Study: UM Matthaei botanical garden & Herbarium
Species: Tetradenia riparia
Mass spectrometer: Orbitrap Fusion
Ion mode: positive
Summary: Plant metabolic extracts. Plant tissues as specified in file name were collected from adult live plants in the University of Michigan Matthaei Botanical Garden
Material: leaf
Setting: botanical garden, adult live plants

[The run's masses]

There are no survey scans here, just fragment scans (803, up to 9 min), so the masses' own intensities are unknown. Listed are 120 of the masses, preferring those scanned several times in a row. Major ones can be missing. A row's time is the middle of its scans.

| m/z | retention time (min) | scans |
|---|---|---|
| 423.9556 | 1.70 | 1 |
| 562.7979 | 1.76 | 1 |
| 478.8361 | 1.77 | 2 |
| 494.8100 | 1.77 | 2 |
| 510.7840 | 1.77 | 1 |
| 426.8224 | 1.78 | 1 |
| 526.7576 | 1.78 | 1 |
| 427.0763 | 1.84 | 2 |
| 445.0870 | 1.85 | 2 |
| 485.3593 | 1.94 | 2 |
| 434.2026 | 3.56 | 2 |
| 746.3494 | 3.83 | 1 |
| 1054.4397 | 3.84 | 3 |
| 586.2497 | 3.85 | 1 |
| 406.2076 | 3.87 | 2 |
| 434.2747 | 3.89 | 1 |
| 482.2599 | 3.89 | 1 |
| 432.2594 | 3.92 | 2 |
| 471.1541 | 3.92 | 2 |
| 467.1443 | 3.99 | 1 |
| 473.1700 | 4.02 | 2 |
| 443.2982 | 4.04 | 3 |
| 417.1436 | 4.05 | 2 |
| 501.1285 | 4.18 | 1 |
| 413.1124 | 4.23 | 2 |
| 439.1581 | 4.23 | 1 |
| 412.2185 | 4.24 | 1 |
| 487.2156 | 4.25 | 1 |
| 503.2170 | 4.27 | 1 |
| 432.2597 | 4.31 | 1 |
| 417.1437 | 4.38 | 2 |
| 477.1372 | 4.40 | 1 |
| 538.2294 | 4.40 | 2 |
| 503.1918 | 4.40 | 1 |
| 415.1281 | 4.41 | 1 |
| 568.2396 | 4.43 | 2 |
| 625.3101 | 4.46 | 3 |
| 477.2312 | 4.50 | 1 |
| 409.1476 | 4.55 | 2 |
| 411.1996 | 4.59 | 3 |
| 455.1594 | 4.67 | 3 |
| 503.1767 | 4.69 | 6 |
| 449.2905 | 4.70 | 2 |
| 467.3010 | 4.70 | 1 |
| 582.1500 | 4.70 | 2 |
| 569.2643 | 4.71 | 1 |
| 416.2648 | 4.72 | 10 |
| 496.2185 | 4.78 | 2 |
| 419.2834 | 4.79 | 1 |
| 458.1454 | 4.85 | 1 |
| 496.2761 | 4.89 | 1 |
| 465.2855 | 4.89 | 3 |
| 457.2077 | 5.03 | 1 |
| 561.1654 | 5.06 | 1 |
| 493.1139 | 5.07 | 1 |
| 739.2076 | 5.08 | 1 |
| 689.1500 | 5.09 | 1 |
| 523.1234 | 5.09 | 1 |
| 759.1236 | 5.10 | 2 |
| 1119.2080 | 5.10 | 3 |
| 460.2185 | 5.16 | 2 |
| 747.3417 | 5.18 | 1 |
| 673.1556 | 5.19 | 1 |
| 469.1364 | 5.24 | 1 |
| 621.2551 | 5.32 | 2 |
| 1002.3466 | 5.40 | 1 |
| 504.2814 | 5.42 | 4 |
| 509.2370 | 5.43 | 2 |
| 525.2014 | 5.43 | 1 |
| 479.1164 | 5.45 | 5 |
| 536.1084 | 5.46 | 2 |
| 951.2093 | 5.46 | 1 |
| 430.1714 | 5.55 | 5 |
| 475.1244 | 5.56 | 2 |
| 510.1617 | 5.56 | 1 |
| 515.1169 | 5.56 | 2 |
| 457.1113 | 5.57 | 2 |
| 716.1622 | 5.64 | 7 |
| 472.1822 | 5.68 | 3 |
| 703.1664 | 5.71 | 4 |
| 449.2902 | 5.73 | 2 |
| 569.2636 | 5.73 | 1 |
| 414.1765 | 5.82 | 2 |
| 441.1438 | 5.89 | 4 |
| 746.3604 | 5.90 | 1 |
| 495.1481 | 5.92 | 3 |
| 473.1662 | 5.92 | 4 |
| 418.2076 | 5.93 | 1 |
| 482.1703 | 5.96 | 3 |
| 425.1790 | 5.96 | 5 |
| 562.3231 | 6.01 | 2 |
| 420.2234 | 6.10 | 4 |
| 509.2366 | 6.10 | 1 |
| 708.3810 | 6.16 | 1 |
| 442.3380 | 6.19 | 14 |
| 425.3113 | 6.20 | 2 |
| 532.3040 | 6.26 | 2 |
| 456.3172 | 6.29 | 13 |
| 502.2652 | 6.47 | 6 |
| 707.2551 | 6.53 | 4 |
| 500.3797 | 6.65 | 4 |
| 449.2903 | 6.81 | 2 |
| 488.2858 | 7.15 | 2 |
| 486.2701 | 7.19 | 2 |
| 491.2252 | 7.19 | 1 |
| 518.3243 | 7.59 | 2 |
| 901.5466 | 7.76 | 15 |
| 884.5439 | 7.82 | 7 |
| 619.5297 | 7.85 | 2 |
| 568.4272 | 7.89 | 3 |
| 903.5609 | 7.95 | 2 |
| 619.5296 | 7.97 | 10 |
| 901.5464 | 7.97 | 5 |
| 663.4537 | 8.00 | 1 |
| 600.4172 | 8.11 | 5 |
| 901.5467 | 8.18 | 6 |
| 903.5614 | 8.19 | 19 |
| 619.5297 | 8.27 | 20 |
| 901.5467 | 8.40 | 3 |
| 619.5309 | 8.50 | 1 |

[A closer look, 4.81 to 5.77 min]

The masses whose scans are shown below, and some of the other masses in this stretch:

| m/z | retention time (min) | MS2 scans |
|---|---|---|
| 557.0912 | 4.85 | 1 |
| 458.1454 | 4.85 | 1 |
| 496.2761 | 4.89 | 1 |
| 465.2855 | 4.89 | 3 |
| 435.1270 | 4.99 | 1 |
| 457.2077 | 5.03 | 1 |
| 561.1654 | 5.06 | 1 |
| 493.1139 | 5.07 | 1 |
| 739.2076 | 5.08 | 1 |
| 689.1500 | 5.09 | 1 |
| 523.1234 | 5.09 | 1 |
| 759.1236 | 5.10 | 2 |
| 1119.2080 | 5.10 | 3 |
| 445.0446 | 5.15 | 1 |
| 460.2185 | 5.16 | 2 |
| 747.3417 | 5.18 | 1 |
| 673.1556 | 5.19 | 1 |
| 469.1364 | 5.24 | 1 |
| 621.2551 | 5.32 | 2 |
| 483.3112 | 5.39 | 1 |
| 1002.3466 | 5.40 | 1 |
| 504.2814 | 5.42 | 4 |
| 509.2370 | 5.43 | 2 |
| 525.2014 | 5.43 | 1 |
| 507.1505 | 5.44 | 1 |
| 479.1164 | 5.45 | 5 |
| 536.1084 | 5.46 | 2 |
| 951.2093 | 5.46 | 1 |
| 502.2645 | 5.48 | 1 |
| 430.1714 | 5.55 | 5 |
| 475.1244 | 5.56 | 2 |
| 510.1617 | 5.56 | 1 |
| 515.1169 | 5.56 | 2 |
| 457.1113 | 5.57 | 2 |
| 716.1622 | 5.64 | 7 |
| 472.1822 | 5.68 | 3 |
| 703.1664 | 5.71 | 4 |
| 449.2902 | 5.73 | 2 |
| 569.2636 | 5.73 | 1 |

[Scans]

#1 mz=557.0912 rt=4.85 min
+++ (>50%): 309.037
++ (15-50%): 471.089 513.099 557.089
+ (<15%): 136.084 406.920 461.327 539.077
Likely Luteolin 7-O-(6''-malonylglucoside), O=C(O)CC(=O)OCC1OC(Oc2cc(O)c3c(=O)cc(-c4ccc(O)c(O)c4)oc3c2)C(O)C(O)C1O or a close isomer (C24H22O14, [M+Na]+). Estimated probability 0.83.
Ranked candidates for C24H22O14 [M+Na]+: Luteolin 7-O-(6''-malonylglucoside), O=C(O)CC(=O)OCC1OC(Oc2cc(O)c3c(=O)cc(-c4ccc(O)c(O)c4)oc3c2)C(O)C(O)C1O (0.19) | other (0.81)
Fragment ions: 557.089 C24H22NaO14+ precursor | 513.099 C23H22NaO12+ | 471.089 C21H20NaO11+ | 309.037 C15H10NaO6+

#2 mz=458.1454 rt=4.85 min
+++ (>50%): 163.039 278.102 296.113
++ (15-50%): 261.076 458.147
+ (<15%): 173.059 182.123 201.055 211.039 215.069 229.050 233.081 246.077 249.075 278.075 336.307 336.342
Likely formula C23H23NO9 ([M+H]+, ion C23H24NO9+). Estimated probability 0.93.
Fragment ions: 458.147 C23H24NO9+ precursor | 296.113 C14H18NO6+ | 278.102 C14H16NO5+ | 261.076 C14H13O5+ | 249.075 C13H13O5+ | 246.077 C13H12NO4+ | 233.081 C13H13O4+ | 229.050 C13H9O4+ | 211.039 C13H7O3+ | 201.055 C12H9O3+ | 173.059 C11H9O2+ | 163.039 C9H7O3+

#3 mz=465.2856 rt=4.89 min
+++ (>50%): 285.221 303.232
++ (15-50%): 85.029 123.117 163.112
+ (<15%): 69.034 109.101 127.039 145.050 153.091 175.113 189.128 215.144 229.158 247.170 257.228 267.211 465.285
Ion formula probably C26H41O7+. Estimated probability 0.69. Likely class: Prenol lipids.
Ranked candidates for C26H40O7 [M+H]+: C=CC1(C)CCC2=C(C1)C(=O)CC1C2(C)CCC(OC2OC(CO)C(O)C(O)C2O)C1(C)C (in silico) (0.14) | other (0.86)
Fragment ions: 465.285 C26H41O7+ precursor | 303.232 C20H31O2+ | 285.221 C20H29O+ | 267.211 C20H27+ | 257.228 C19H29+ | 229.158 C16H21O+ | 215.144 C15H19O+ | 189.128 C13H17O+ | 175.113 C12H15O+ | 163.112 C11H15O+ | 153.091 C9H13O2+ | 145.050 C6H9O4+ | 127.039 C6H7O3+ | 123.117 C9H15+ | 109.101 C8H13+ | 85.029 C4H5O2+

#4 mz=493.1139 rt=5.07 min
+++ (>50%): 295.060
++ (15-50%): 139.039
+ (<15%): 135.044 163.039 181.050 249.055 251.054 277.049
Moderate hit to Salvianolic acid C, c12oc(-c3ccc(O)c(O)c3)cc1c(C=CC(=O)OC(Cc1ccc(O)c(O)c1)C(=O)O)ccc2O; C26H20O10 as [M+H]+. The formula is firmer than the structure. Belongs to Phenylpropanoids and polyketides / 2-arylbenzofuran flavonoids.
Fragment ions: 295.060 C17H11O5+ | 277.049 C17H9O4+ | 249.055 C16H9O3+ | 181.050 C9H9O4+ | 163.039 C9H7O3+ | 139.039 C7H7O3+ | 135.044 C8H7O2+

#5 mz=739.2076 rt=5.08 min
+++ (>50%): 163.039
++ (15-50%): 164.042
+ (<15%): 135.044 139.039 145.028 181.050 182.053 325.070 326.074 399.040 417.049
Likely formula C36H32O16 ([M+NH4]+, ion C36H36NO16+). What was isolated is the M+1 isotope of that ion. Estimated probability 0.88.

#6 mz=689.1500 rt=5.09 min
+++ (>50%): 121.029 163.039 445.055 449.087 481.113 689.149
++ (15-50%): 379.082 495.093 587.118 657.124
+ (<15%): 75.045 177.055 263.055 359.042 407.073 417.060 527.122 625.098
Mass differences fit CH4O to 657.124. Formula candidates: C35H29O15+ 0.63. If right, neutral C35H28O15, [M+H]+. If C35H29O15+: fragments: 657.124 C34H25O14+, 625.098 C33H21O13+, 587.118 C31H23O12+, 495.093 C25H19O11+, 481.113 C25H21O10+, 449.087 C24H17O9+, 445.055 C24H13O9+, 417.060 C23H13O8+, 379.082 C21H15O7+, 359.042 C17H11O9+, 263.055 C13H11O6+, 177.055 C10H9O3+, 163.039 C9H7O3+, 121.029 C7H5O2+, 75.045 C3H7O2+.

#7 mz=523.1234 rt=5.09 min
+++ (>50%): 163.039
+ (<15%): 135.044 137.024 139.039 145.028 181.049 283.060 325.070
Likely formula C27H22O11 ([M+H]+, ion C27H23O11+). Estimated probability 0.80.
Fragment ions: 325.070 C18H13O6+ | 283.060 C16H11O5+ | 181.049 C9H9O4+ | 163.039 C9H7O3+ | 139.039 C7H7O3+ | 135.044 C8H7O2+

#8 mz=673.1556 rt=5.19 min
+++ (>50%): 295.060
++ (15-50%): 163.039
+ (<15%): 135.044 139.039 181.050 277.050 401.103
Formula candidates: C35H29O14+ 0.62. If right, neutral C35H28O14, [M+H]+. If C35H29O14+: peaks explained: 295.060 C17H11O5+, 277.050 C17H9O4+, 181.050 C9H9O4+, 163.039 C9H7O3+, 139.039 C7H7O3+, 135.044 C8H7O2+.

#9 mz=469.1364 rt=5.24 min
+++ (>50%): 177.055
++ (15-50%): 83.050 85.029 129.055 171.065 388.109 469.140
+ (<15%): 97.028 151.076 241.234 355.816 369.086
Ion formula probably C21H25O12+. This scan alone may not settle the call. Estimated probability 0.61.
Fragment ions: 177.055 C10H9O3+ | 171.065 C8H11O4+ | 151.076 C9H11O2+ | 129.055 C6H9O3+ | 97.028 C5H5O2+ | 85.029 C4H5O2+ | 83.050 C5H7O+

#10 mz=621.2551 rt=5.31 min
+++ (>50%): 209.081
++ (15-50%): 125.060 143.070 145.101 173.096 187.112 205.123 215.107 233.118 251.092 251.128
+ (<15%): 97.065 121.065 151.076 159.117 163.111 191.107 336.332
Ion formula probably C31H41O13+. Estimated probability 0.51.
Fragment ions: 251.128 C14H19O4+ | 251.092 C13H15O5+ | 233.118 C14H17O3+ | 215.107 C14H15O2+ | 209.081 C11H13O4+ | 205.123 C13H17O2+ | 191.107 C12H15O2+ | 187.112 C13H15O+ | 173.096 C12H13O+ | 163.111 C11H15O+ | 159.117 C12H15+ | 151.076 C9H11O2+ | 145.101 C11H13+ | 143.070 C7H11O3+ | 125.060 C7H9O2+ | 121.065 C8H9O+ | 97.065 C6H9O+

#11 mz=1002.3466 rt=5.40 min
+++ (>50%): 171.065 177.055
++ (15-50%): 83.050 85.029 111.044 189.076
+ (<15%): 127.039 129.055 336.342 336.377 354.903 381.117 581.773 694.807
Ion formula probably C44H60NO25+. Estimated probability 0.71.
Fragment ions: 381.117 C18H21O9+ | 189.076 C8H13O5+ | 177.055 C10H9O3+ | 171.065 C8H11O4+ | 129.055 C6H9O3+ | 127.039 C6H7O3+ | 111.044 C6H7O2+ | 85.029 C4H5O2+ | 83.050 C5H7O+

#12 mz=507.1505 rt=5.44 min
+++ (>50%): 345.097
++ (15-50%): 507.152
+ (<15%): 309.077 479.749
Ion formula probably C24H27O12+. Estimated probability 0.68.
Ranked candidates for C24H26O12 [M+H]+: COc1cc(O)c2c(=O)cc(-c3cc(OC)c(OC4OC(CO)C(O)C(O)C4O)c(OC)c3)oc2c1 (0.12) | COc1cc2oc(-c3ccc(OC4OC(CO)C(O)C(O)C4O)cc3)c(OC)c(=O)c2c(O)c1OC (0.04) | Lethedoside c, COc1cc(OC2OC(CO)C(O)C(O)C2O)c2c(=O)cc(-c3cc(O)c(OC)c(OC)c3)oc2c1 (0.04) | COc1cc(O)c2c(=O)c(OC)c(-c3ccc(OC)c(OC4OC(CO)C(O)C(O)C4O)c3)oc2c1 (0.03) | other (0.77)
Fragment ions: 507.152 C24H27O12+ precursor | 345.097 C18H17O7+

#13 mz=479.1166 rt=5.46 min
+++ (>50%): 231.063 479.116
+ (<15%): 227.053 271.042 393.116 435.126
Likely formula C20H24O12 ([M+Na]+, ion C20H24NaO12+). Estimated probability 1.00.
Fragment ions: 479.116 C20H24NaO12+ precursor | 435.126 C19H24NaO10+ | 393.116 C17H22NaO9+ | 271.042 C9H12NaO8+ | 231.063 C11H12NaO4+

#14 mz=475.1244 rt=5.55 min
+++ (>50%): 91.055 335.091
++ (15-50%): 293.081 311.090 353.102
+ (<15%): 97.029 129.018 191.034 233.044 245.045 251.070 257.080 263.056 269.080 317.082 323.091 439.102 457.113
Ion formula probably C23H23O11+. Estimated probability 0.83.
Fragment ions: 457.113 C23H21O10+ | 439.102 C23H19O9+ | 353.102 C20H17O6+ | 335.091 C20H15O5+ | 323.091 C19H15O5+ | 317.082 C20H13O4+ | 311.090 C18H15O5+ | 293.081 C18H13O4+ | 269.080 C16H13O4+ | 257.080 C15H13O4+ | 251.070 C16H11O3+ | 245.045 C13H9O5+ | 233.044 C12H9O5+ | 191.034 C10H7O4+ | 91.055 C7H7+

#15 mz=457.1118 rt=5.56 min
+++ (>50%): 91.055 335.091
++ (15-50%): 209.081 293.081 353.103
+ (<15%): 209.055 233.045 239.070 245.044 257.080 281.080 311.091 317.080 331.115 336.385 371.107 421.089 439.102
Ion formula probably C23H21O10+. Estimated probability 0.51.
Fragment ions: 439.102 C23H19O9+ | 353.103 C20H17O6+ | 335.091 C20H15O5+ | 317.080 C20H13O4+ | 311.091 C18H15O5+ | 293.081 C18H13O4+ | 281.080 C17H13O4+ | 257.080 C15H13O4+ | 245.044 C13H9O5+ | 239.070 C15H11O3+ | 233.045 C12H9O5+ | 209.081 C11H13O4+ | 91.055 C7H7+

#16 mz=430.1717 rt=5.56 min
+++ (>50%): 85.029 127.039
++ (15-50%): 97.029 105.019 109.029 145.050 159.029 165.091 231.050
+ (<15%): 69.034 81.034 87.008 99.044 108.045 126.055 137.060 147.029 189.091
Tentatively C=CCc1ccc(OC2OC(COC(=O)CC(=O)O)C(O)C(O)C2O)c(OC)c1 or a related isomer (C19H24O10, [M+NH4]+). Estimated probability 0.50.
Ranked candidates for C19H24O10 [M+NH4]+: C=CCc1ccc(OC2OC(COC(=O)CC(=O)O)C(O)C(O)C2O)c(OC)c1 (0.26) | other (0.74)
Fragment ions: 231.050 C9H11O7+ | 189.091 C12H13O2+ | 165.091 C10H13O2+ | 159.029 C6H7O5+ | 147.029 C5H7O5+ | 145.050 C6H9O4+ | 137.060 C8H9O2+ | 127.039 C6H7O3+ | 109.029 C6H5O2+ | 105.019 C3H5O4+ | 99.044 C5H7O2+ | 97.029 C5H5O2+ | 87.008 C3H3O3+ | 85.029 C4H5O2+ | 81.034 C5H5O+ | 69.034 C4H5O+

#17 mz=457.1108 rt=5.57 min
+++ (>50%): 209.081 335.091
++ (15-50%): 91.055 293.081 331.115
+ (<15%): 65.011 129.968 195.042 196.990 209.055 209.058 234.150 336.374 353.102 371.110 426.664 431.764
Likely formula C21H22O10 ([M+Na]+, ion C21H22NaO10+). Estimated probability 0.87. Likely class: Benzene and substituted derivatives. This scan alone may not settle the call.
Fragment ions: 371.110 C18H20NaO7+ | 353.102 C20H17O6+ | 293.081 C18H13O4+ | 209.081 C11H13O4+ | 209.058 C12H10NaO2+ | 195.042 C11H8NaO2+ | 91.055 C7H7+

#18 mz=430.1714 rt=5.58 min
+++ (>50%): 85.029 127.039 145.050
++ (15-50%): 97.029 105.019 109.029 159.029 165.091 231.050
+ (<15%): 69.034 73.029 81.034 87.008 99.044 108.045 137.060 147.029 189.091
Tentatively C=CCc1ccc(OC2OC(COC(=O)CC(=O)O)C(O)C(O)C2O)c(OC)c1 or a related isomer (C19H24O10, [M+NH4]+). Estimated probability 0.50.
Ranked candidates for C19H24O10 [M+NH4]+: C=CCc1ccc(OC2OC(COC(=O)CC(=O)O)C(O)C(O)C2O)c(OC)c1 (0.26) | other (0.74)
Fragment ions: 231.050 C9H11O7+ | 189.091 C12H13O2+ | 165.091 C10H13O2+ | 159.029 C6H7O5+ | 147.029 C5H7O5+ | 145.050 C6H9O4+ | 137.060 C8H9O2+ | 127.039 C6H7O3+ | 109.029 C6H5O2+ | 105.019 C3H5O4+ | 99.044 C5H7O2+ | 97.029 C5H5O2+ | 87.008 C3H3O3+ | 85.029 C4H5O2+ | 81.034 C5H5O+ | 73.029 C3H5O2+ | 69.034 C4H5O+

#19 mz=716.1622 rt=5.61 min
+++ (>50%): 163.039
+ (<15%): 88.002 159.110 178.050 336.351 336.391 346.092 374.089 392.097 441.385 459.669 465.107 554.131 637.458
Formula candidates: C36H30NO15+ 0.19.

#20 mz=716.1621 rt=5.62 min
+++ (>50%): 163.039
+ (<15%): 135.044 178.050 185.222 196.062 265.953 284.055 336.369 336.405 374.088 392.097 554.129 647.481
Ion formula probably C31H35NNaO15S+. This ion alone may not settle the call. Estimated probability 0.76.
Fragment ions: 178.050 C9H8NO3+ | 163.039 C9H7O3+

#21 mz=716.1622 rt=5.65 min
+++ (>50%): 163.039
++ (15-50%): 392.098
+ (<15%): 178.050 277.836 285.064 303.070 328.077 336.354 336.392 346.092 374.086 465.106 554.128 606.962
Formula candidates: C36H30NO15+ 0.16.

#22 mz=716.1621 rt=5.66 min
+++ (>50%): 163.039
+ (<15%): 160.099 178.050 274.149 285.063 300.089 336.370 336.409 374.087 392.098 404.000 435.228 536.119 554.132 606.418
Ion formula probably C31H35NNaO15S+. This ion alone may not settle the call. Estimated probability 0.78.
Fragment ions: 178.050 C9H8NO3+ | 163.039 C9H7O3+

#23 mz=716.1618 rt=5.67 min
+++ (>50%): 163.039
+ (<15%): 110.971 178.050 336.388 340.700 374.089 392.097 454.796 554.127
Likely formula C31H35NO15S ([M+Na]+, ion C31H35NNaO15S+). This ion alone may not settle the call. Estimated probability 0.72.
Fragment ions: 178.050 C9H8NO3+ | 163.039 C9H7O3+

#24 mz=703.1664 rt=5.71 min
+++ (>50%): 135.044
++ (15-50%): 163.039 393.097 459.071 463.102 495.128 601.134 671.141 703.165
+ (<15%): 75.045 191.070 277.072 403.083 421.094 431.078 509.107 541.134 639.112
Mass differences fit CH4O to 671.141. Formula candidates: C36H31O15+ 0.56. If right, neutral C36H30O15, [M+H]+. If C36H31O15+: assigned ions: 671.141 C35H27O14+, 639.112 C34H23O13+, 601.134 C32H25O12+, 541.134 C27H25O12+, 509.107 C26H21O11+, 495.128 C26H23O10+, 463.102 C25H19O9+, 459.071 C25H15O9+, 431.078 C24H15O8+, 421.094 C23H17O8+, 393.097 C22H17O7+, 277.072 C14H13O6+, 191.070 C11H11O3+, 163.039 C9H7O3+, 135.044 C8H7O2+, 75.045 C3H7O2+.

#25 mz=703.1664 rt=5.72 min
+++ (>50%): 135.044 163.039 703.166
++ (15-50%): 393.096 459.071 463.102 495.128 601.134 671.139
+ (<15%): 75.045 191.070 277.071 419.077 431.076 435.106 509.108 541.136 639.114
Mass differences fit CH4O to 671.139. Formula candidates: C36H31O15+ 0.54. If right, neutral C36H30O15, [M+H]+. If C36H31O15+: assigned ions: 671.139 C35H27O14+, 639.114 C34H23O13+, 601.134 C32H25O12+, 509.108 C26H21O11+, 495.128 C26H23O10+, 463.102 C25H19O9+, 459.071 C25H15O9+, 435.106 C24H19O8+, 431.076 C24H15O8+, 419.077 C23H15O8+, 393.096 C22H17O7+, 277.071 C14H13O6+, 191.070 C11H11O3+, 163.039 C9H7O3+, 135.044 C8H7O2+, 75.045 C3H7O2+.

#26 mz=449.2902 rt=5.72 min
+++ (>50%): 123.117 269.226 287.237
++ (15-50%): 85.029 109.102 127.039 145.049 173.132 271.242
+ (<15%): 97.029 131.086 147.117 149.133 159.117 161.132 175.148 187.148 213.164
The ion is C26H41O6+. Estimated probability 0.98. Likely class: Prenol lipids.
Fragment ions: 287.237 C20H31O+ | 271.242 C20H31+ | 269.226 C20H29+ | 213.164 C16H21+ | 187.148 C14H19+ | 175.148 C13H19+ | 173.132 C13H17+ | 161.132 C12H17+ | 159.117 C12H15+ | 149.133 C11H17+ | 147.117 C11H15+ | 145.049 C6H9O4+ | 131.086 C10H11+ | 127.039 C6H7O3+ | 123.117 C9H15+ | 109.102 C8H13+ | 97.029 C5H5O2+ | 85.029 C4H5O2+

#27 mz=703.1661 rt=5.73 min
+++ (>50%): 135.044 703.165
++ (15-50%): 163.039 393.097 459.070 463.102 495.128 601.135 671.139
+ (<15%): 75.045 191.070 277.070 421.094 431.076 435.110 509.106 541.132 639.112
Mass differences fit CH4O to 671.139. Small ions: 75.045 C3H7O2+. Formula candidates: C36H31O15+ 0.46.

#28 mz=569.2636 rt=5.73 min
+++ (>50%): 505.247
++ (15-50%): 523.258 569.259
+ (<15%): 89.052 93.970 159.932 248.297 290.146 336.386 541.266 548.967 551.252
Mass differences fit CH2O2 to 523.258, CH2O2 + H2O to 505.247.

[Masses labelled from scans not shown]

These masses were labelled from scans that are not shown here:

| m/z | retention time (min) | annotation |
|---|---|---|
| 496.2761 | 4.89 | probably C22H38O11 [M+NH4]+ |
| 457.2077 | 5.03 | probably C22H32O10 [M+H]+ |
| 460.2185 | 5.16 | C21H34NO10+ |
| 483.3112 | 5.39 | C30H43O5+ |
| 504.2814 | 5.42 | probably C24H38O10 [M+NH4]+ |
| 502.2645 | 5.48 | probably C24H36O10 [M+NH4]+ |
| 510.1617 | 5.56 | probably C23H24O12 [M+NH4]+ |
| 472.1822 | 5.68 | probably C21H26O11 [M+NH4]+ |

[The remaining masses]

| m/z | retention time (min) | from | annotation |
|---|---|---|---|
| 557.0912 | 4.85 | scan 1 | likely Luteolin 7-O-(6''-malonylglucoside) or an isomer, C24H22O14 [M+Na]+ |
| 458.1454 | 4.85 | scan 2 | probably C23H23NO9 [M+H]+ |
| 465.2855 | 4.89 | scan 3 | tentatively C26H41O7+ |
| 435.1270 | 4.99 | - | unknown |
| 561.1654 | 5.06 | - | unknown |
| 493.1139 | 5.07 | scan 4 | tentatively Salvianolic acid C or an isomer, C26H20O10 [M+H]+ |
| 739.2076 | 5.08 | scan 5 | perhaps an isotope peak of C36H36NO16+ |
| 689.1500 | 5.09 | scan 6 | unknown |
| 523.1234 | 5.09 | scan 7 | probably C27H22O11 [M+H]+ |
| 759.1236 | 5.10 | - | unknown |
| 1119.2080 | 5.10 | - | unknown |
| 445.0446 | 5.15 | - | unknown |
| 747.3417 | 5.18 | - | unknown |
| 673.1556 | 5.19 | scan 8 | unknown |
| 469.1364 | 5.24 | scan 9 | tentatively C21H25O12+ |
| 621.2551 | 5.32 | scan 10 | tentatively C31H41O13+ |
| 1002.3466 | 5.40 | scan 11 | tentatively C44H60NO25+ |
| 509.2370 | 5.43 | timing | probably [M+Na]+ of the molecule that gives 504.2814 (C24H38O10) |
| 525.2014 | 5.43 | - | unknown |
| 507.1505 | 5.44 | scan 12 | tentatively C24H27O12+ |
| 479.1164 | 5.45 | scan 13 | probably C20H24O12 [M+Na]+ |
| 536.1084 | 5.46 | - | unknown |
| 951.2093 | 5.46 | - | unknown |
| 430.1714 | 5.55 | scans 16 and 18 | tentatively C=CCc1ccc(OC2OC(COC(=O)CC(=O)O)C(O)C(O)C2O)c(OC)c1 or an isomer, C19H24O10 [M+NH4]+ |
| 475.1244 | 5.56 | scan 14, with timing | probably [M+H-H2O]+ of the molecule that gives 510.1617 (C23H24O12) |
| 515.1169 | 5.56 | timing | probably [M+Na]+ of the molecule that gives 510.1617 (C23H24O12) |
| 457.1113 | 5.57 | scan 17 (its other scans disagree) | probably C21H22O10 [M+Na]+ |
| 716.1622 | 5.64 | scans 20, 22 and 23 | probably C31H35NO15S [M+Na]+ |
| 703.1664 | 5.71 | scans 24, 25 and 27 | unknown |
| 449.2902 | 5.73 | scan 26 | C26H41O6+ |
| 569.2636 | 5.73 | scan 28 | unknown |

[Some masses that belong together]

- At 5.42 min, 2 masses probably come from one molecule, C24H38O10: 504.2814 [M+NH4]+ and 509.2370 [M+Na]+.
- At 5.56 min, 3 masses probably come from one molecule, C23H24O12: 510.1617 [M+NH4]+, 515.1169 [M+Na]+ and 475.1244 [M+H-H2O]+.